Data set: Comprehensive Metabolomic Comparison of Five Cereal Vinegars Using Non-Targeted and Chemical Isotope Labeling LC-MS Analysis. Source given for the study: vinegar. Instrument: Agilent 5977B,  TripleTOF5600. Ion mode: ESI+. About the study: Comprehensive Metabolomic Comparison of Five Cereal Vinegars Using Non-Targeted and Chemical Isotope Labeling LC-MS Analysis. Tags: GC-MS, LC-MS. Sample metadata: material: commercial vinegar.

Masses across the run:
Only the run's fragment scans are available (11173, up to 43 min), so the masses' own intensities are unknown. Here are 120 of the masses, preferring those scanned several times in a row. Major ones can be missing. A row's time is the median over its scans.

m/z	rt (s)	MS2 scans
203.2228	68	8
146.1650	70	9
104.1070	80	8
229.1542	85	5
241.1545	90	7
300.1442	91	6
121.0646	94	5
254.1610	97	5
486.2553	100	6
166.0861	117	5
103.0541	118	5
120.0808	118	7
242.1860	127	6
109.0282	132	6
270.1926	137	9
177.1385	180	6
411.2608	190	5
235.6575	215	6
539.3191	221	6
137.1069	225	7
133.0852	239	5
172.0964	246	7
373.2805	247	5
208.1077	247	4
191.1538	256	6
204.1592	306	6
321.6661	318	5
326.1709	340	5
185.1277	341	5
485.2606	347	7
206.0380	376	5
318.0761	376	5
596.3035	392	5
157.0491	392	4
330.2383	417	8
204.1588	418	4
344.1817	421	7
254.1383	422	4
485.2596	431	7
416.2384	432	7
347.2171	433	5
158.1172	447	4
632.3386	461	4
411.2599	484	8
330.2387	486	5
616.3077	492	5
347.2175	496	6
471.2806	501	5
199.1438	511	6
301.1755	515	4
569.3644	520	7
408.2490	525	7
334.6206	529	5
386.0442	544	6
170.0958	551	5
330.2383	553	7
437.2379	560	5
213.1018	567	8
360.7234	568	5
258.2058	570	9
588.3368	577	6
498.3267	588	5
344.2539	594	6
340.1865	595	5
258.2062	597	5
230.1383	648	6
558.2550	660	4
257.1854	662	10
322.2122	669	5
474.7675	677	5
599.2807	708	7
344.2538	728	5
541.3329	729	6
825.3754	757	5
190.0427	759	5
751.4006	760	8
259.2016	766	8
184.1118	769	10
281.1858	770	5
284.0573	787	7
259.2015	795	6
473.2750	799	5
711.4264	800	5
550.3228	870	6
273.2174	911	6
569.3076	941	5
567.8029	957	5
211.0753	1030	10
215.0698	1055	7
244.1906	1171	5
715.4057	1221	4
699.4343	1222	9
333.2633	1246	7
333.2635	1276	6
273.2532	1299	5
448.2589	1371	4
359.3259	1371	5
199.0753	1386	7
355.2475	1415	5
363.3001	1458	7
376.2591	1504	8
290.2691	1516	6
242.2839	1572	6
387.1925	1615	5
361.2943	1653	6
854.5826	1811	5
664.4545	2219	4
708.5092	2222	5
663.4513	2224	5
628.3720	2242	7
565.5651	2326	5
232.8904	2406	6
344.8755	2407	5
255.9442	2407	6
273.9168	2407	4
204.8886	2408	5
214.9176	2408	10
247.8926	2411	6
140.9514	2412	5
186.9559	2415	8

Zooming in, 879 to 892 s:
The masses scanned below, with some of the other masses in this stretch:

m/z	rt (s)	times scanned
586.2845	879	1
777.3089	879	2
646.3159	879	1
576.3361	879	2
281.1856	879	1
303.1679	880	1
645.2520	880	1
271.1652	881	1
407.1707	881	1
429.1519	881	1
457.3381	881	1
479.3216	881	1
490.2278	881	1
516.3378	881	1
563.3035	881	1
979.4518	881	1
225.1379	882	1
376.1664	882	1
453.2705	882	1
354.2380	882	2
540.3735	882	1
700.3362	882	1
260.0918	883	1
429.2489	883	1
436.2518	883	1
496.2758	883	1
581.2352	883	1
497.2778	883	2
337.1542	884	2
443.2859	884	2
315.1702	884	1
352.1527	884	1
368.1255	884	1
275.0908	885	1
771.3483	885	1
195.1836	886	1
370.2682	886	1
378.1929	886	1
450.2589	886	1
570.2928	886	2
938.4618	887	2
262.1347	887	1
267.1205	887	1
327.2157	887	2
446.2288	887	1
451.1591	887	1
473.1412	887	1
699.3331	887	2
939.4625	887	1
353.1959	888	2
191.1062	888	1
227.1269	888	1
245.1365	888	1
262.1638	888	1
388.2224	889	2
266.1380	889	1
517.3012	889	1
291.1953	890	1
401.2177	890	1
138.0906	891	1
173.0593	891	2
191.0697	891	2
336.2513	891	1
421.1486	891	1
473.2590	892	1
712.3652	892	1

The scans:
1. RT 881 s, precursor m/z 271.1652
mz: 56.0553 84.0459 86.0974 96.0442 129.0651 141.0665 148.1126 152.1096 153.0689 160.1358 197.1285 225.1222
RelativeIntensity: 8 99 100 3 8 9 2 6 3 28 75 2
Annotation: Ion C13H23N2O4+, likely [M+H]+ of C13H22N2O4; structure open.
Chance of each structure for C13H22N2O4 [M+H]+: CCOC(=O)C(NC(=O)C1CCC(=O)N1)C(C)CC (in silico) 0.21 | something else 0.79
Fragment ions: 86.0974: C5H12N+ | 129.0651: C5H9N2O2+ | 141.0665: C6H9N2O2+ | 197.1285: C10H17N2O2+ (loss of C3H6O2)

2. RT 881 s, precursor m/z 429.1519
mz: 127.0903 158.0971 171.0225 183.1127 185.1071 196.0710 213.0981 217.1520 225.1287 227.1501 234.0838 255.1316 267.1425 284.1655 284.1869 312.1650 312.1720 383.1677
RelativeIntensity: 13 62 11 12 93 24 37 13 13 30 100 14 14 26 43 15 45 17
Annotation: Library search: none. No confident formula. Fragments with one fitting formula: 158.0971 C11H12N+.

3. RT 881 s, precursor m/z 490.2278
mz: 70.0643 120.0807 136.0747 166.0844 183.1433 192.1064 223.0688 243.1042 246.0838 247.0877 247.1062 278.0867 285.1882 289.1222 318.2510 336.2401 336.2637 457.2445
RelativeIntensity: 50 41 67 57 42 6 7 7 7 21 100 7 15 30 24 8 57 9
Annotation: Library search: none. No confident formula. Fragments with one fitting formula: 120.0807 C8H10N+, 70.0643 C4H8N+. Often a marker: 120.0807 (phenylalanine immonium), 70.0643 (proline immonium); isomers are possible.

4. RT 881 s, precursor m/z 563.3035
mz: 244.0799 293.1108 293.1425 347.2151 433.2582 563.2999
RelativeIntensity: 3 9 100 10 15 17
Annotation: Ion C26H44N4NaO8+, likely [2M+Na]+ of C13H22N2O4; structure open. Likely class: Carboxylic acids and derivatives. Another ion of the same compound would help confirm this.
Fragment ions: 293.1425: C8H22N4NaO6+ | 347.2151: C14H32N2NaO6+ | 563.2999: precursor

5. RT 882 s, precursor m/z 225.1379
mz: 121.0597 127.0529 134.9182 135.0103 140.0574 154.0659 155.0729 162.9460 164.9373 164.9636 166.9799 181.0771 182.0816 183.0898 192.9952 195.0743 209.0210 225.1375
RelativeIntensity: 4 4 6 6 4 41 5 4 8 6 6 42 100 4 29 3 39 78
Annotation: Tentative composition C15H17N2+. The call may need more than this one scan. Some main peaks are unassigned, so the spectrum may be mixed.

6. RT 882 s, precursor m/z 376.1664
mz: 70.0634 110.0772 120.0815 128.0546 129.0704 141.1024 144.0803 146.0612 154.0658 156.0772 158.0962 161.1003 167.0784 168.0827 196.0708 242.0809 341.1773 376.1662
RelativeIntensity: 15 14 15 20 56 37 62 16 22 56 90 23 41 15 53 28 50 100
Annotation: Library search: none. No confident formula. Fragments with one fitting formula: 158.0962 C11H12N+, 129.0704 C10H9+, 120.0815 C8H10N+. Often a marker: 120.0815 (phenylalanine immonium); isomers are possible.

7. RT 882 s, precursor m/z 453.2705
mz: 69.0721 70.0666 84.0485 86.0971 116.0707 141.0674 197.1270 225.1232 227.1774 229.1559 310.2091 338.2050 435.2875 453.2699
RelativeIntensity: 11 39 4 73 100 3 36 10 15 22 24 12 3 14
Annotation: Ion C22H37N4O6+, likely [M+H]+ of C22H36N4O6; structure open.
Fragment ions: 86.0971: C5H12N+ | 116.0707: C5H10NO2+ | 225.1232: C11H17N2O3+ | 227.1774: C12H23N2O2+ | 229.1559: C11H21N2O3+ | 453.2699: precursor

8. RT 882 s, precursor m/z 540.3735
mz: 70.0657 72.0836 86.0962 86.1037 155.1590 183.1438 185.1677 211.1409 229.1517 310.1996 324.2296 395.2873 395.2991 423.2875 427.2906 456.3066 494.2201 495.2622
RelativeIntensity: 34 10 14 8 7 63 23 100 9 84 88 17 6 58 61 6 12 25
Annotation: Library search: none. No confident formula. Fragments with one fitting formula: 86.0962 C5H12N+, 70.0657 C4H8N+. Often a marker: 70.0657 (proline immonium); isomers are possible.

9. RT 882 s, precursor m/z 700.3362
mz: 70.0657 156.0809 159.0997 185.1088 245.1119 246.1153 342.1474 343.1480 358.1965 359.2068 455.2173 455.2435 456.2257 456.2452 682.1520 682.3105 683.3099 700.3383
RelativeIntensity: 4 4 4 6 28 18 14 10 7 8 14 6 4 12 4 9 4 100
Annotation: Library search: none. Ranked ion formulas (unconfirmed): C43H46N3O6+ 0.19. Precursor loses NH3 to 683.3099. Fragments with one fitting formula: 156.0809 C11H10N+, 70.0657 C4H8N+.

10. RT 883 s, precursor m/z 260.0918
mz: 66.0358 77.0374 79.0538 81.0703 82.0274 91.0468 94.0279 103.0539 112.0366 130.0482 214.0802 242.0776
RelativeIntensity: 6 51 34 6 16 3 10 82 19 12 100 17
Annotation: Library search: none. No confident formula. Fragments with one fitting formula: 103.0539 C8H7+, 81.0703 C6H9+, 79.0538 C6H7+.

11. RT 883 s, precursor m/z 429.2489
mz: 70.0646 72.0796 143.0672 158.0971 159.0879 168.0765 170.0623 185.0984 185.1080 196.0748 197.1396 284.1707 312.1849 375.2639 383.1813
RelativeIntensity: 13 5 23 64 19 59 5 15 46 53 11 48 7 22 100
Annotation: Composition C23H33N4O4+; not identified further. Another ion of the same compound would help confirm this.
Fragment ions: 70.0646: C4H8N+ | 158.0971: C11H12N+ | 159.0879: C5H11N4O2+ | 168.0765: C7H10N3O2+ | 185.1080: C12H13N2+ | 197.1396: C9H17N4O+

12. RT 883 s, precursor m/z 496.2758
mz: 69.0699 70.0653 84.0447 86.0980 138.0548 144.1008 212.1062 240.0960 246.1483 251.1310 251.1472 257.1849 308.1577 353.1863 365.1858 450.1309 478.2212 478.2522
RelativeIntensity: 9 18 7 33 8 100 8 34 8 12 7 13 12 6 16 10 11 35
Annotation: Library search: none. No confident formula. Fragments with one fitting formula: 84.0447 C4H6NO+, 70.0653 C4H8N+, 69.0699 C5H9+. Often a marker: 70.0653 (proline immonium); isomers are possible.

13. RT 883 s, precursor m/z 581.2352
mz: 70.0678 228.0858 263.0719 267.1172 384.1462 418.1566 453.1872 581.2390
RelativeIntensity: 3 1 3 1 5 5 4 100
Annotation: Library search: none. Ranked ion formulas (unconfirmed): C30H38NaO10+ 0.12.

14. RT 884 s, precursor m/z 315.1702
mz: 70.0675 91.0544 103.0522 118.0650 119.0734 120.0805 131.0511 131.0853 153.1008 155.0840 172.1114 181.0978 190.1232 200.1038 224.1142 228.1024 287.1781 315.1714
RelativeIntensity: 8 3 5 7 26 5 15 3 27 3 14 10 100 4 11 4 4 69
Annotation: Ion C18H23N2O3+, likely [M+H]+ of C18H22N2O3; structure open.
Fragment ions: 118.0650: C8H8N+ | 119.0734: C8H9N+• | 120.0805: C8H10N+ | 172.1114: C12H14N+ | 181.0978: C9H13N2O2+ | 190.1232: C12H16NO+ | 224.1142: C11H16N2O3+• | 315.1714: precursor

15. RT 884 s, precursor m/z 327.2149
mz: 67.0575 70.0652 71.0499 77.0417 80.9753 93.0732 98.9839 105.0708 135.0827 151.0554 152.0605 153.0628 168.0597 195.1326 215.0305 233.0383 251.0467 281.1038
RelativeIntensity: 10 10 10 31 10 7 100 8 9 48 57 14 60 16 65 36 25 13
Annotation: Tentative composition C18H31O5+. The call may need more than this one scan. Some main peaks are unassigned, so the spectrum may be mixed.

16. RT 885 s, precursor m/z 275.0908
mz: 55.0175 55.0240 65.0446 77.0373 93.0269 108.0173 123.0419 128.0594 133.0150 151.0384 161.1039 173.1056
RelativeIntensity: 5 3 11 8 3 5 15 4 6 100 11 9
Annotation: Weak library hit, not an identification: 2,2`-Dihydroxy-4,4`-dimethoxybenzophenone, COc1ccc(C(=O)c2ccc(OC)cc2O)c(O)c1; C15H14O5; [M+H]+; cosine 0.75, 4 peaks. No confident formula. Fragments with one fitting formula: 55.0175 C3H3O+.

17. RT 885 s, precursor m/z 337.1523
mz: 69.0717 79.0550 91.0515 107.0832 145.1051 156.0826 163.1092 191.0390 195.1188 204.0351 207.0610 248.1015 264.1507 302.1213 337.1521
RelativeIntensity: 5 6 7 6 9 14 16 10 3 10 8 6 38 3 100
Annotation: Appears at about the same time as scan 14, and the two masses fit one molecule, C18H22N2O3, as [M+H]+ there and [M+Na]+ here. That would make the ion C18H22N2NaO3+.
Fragment ions: 79.0550: C6H7+ | 163.1092: C9H16NaO+ | 264.1507: C17H21NaO+• | 337.1521: precursor

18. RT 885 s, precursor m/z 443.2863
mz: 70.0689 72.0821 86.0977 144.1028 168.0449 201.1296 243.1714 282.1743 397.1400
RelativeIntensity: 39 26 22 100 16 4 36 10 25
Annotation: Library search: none. No confident formula. Fragments with one fitting formula: 144.1028 C7H14NO2+, 86.0977 C5H12N+. Often a marker: 86.0977 (leucine or isoleucine immonium); isomers are possible.

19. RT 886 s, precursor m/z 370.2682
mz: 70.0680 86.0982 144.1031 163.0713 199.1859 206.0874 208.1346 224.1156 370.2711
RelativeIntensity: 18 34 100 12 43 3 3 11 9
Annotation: Ion C19H36N3O4+, likely [M+H]+ of C19H35N3O4; structure open. Likely class: Carboxylic acids and derivatives.
Chance of each structure for C19H35N3O4 [M+H]+: CCOC(=O)C1CCCN1C(=O)C(NC(=O)C(N)C(C)CC)C(C)CC (in silico) 0.10 | something else 0.90
Fragment ions: 144.1031: C7H14NO2+ | 163.0713: C5H11N2O4+ | 224.1156: C11H16N2O3+• | 370.2711: precursor

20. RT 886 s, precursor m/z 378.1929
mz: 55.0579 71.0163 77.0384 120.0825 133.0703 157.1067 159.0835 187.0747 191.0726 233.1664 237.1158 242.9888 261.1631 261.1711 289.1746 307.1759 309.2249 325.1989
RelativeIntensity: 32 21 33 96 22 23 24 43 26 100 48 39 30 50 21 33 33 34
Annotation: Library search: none. No confident formula. Fragments with one fitting formula: 77.0384 C6H5+.

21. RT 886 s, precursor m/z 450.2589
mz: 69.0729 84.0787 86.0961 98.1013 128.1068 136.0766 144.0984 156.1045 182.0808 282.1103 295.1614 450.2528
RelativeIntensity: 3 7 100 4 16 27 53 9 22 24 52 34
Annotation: Tentative composition C23H36N3O6+.
Chance of each structure for C23H35N3O6 [M+H]+: N-Acetyl-leu-leu-tyr, CC(=O)NC(CC(C)C)C(=O)NC(CC(C)C)C(=O)NC(Cc1ccc(O)cc1)C(=O)O 0.22 | CCC(C)C(NC(=O)C(CC(C)C)NC(C)=O)C(=O)NC(Cc1ccc(O)cc1)C(=O)O (in silico) 0.03 | something else 0.75
Fragment ions: 86.0961: C5H12N+ | 128.1068: C7H14NO+ | 136.0766: C8H10NO+ | 182.0808: C9H12NO3+

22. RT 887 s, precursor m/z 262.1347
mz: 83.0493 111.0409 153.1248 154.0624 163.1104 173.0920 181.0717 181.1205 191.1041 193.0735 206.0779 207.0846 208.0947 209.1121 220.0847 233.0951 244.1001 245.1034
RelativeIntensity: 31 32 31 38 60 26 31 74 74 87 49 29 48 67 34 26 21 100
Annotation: Reads as calcium adduct ion (CaC13H22N2O+).

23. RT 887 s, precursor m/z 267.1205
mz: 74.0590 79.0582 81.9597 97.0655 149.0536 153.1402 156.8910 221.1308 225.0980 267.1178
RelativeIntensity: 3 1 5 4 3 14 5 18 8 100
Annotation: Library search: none. No confident formula. Fragments with one fitting formula: 97.0655 C6H9O+, 74.0590 C3H8NO+.

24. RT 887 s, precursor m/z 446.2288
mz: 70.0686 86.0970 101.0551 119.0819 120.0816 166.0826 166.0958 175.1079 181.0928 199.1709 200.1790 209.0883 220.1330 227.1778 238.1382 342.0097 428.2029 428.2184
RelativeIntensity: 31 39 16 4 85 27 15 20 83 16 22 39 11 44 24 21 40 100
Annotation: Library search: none. No confident formula. Precursor loses H2O to 428.2184. Fragments with one fitting formula: 120.0816 C8H10N+, 86.0970 C5H12N+. Often a marker: 120.0816 (phenylalanine immonium), 86.0970 (leucine or isoleucine immonium); isomers are possible.

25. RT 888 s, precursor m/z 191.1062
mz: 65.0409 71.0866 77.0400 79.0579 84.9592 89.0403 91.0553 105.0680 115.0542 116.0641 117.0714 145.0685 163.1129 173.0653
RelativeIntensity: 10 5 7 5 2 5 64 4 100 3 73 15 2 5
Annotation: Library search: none. No confident formula. Fragments with one fitting formula: 115.0542 C9H7+, 91.0553 C7H7+. Often a marker: 91.0553 (benzyl or tropylium); isomers are possible.

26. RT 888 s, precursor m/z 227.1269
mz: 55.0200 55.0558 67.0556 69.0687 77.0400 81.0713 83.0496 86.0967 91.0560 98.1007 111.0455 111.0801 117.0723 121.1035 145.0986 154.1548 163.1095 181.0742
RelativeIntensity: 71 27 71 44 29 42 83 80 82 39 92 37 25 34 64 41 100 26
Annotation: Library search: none. No confident formula. Fragments with one fitting formula: 86.0967 C5H12N+. Often a marker: 86.0967 (leucine or isoleucine immonium); isomers are possible.

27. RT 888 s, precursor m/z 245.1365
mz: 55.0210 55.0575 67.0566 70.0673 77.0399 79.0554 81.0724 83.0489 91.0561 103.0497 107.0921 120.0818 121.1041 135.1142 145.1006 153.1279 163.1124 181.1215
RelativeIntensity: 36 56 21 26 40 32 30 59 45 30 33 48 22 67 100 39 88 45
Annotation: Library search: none. No confident formula. Precursor loses CH2O2 + H2O to 181.1215. Fragments with one fitting formula: 120.0818 C8H10N+, 79.0554 C6H7+. Often a marker: 120.0818 (phenylalanine immonium); isomers are possible.

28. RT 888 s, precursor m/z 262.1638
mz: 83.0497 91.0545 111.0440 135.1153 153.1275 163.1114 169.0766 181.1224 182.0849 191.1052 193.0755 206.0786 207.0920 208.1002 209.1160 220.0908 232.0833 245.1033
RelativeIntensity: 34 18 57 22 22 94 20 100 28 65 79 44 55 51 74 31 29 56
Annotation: [M+NH4]+ of C12H20O5; probably 4-Oxododecanedioic acid, O=C(O)CCCCCCCC(=O)CCC(=O)O or a near isomer.

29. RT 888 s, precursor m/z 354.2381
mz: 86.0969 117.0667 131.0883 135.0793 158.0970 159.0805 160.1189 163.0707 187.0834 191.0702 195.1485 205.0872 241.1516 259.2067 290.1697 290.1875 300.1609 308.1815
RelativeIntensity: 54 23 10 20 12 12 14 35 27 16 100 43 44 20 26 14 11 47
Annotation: Tentative composition C18H32N3O4+. The call may need more than this one scan.
Fragment ions: 86.0969: C5H12N+ | 117.0667: C4H9N2O2+ | 135.0793: C7H9N3+• | 158.0970: C11H12N+ | 159.0805: C11H11O+ | 163.0707: C5H11N2O4+ | 191.0702: C11H11O3+ | 195.1485: C11H19N2O+ | 290.1875: C16H24N3O2+

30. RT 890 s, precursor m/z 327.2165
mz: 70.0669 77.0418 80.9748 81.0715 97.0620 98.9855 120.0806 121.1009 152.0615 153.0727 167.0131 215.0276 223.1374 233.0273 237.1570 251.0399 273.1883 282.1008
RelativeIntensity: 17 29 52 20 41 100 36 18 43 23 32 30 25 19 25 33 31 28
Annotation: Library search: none. No confident formula. Fragments with one fitting formula: 121.1009 C9H13+, 120.0806 C8H10N+. Often a marker: 120.0806 (phenylalanine immonium); isomers are possible.

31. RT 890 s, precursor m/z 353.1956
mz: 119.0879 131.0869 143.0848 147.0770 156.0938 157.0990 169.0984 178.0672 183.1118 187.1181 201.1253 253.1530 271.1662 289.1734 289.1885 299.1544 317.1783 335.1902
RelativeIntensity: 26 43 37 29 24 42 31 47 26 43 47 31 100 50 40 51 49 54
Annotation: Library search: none. No confident formula.

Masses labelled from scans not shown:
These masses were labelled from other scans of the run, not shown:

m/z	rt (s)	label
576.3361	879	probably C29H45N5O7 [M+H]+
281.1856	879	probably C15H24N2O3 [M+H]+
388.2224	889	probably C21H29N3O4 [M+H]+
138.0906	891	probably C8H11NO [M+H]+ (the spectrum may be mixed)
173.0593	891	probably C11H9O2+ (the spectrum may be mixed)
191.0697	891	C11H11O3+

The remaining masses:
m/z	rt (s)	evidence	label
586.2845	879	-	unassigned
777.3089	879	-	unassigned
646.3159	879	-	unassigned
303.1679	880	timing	probably [M+Na]+ of the molecule that gives 281.1856 (C15H24N2O3)
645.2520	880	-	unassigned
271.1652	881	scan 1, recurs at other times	probably C13H22N2O4 [M+H]+ (perhaps background, or a peak's tail)
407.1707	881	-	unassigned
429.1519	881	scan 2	unassigned
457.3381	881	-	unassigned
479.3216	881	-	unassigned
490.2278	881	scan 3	unassigned
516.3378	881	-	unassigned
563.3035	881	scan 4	probably C13H22N2O4 [2M+Na]+
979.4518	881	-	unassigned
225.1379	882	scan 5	tentatively C15H17N2+ (the spectrum may be mixed)
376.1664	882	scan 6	unassigned
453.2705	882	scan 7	probably C22H36N4O6 [M+H]+
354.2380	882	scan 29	tentatively C18H32N3O4+
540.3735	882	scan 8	unassigned
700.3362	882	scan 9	unassigned
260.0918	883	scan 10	unassigned
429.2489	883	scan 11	probably C23H33N4O4+
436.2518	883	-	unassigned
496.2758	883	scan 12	unassigned
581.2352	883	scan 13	unassigned
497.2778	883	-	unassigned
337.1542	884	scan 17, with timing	probably [M+Na]+ of the molecule that gives 315.1702 (C18H22N2O3)
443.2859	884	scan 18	unassigned
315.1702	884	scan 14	probably C18H22N2O3 [M+H]+
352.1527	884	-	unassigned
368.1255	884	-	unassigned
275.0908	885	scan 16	unassigned
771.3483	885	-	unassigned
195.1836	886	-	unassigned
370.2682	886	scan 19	probably C19H35N3O4 [M+H]+
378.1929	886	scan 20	unassigned
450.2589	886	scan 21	tentatively C23H36N3O6+
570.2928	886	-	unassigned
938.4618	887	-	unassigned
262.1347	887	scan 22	probably a calcium adduct ion
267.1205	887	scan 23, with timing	probably [M+Na]+ of the molecule that gives 262.1638 (likely 4-Oxododecanedioic acid or an isomer)
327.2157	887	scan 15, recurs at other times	tentatively C18H31O5+ (the spectrum may be mixed) (perhaps background, or a peak's tail)
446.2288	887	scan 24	unassigned
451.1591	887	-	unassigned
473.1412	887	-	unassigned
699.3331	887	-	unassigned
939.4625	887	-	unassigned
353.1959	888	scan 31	unassigned
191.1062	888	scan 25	unassigned
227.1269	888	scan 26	unassigned
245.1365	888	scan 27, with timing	probably [M+H]+ of the molecule that gives 262.1638 (likely 4-Oxododecanedioic acid or an isomer)
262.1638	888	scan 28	likely 4-Oxododecanedioic acid or an isomer, C12H20O5 [M+NH4]+
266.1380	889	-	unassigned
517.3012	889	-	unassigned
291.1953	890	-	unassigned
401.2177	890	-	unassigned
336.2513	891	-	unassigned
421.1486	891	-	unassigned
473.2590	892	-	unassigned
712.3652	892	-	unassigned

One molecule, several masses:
- At 879 s, 2 masses probably come from one molecule, C15H24N2O3: 281.1856 [M+H]+ and 303.1679 [M+Na]+.
- At 884 s, 2 masses probably come from one molecule, C18H22N2O3: 315.1702 [M+H]+ and 337.1542 [M+Na]+.
- At 888 s, 3 masses probably come from one molecule, likely 4-Oxododecanedioic acid or an isomer (C12H20O5): 262.1638 [M+NH4]+, 245.1365 [M+H]+ and 267.1205 [M+Na]+.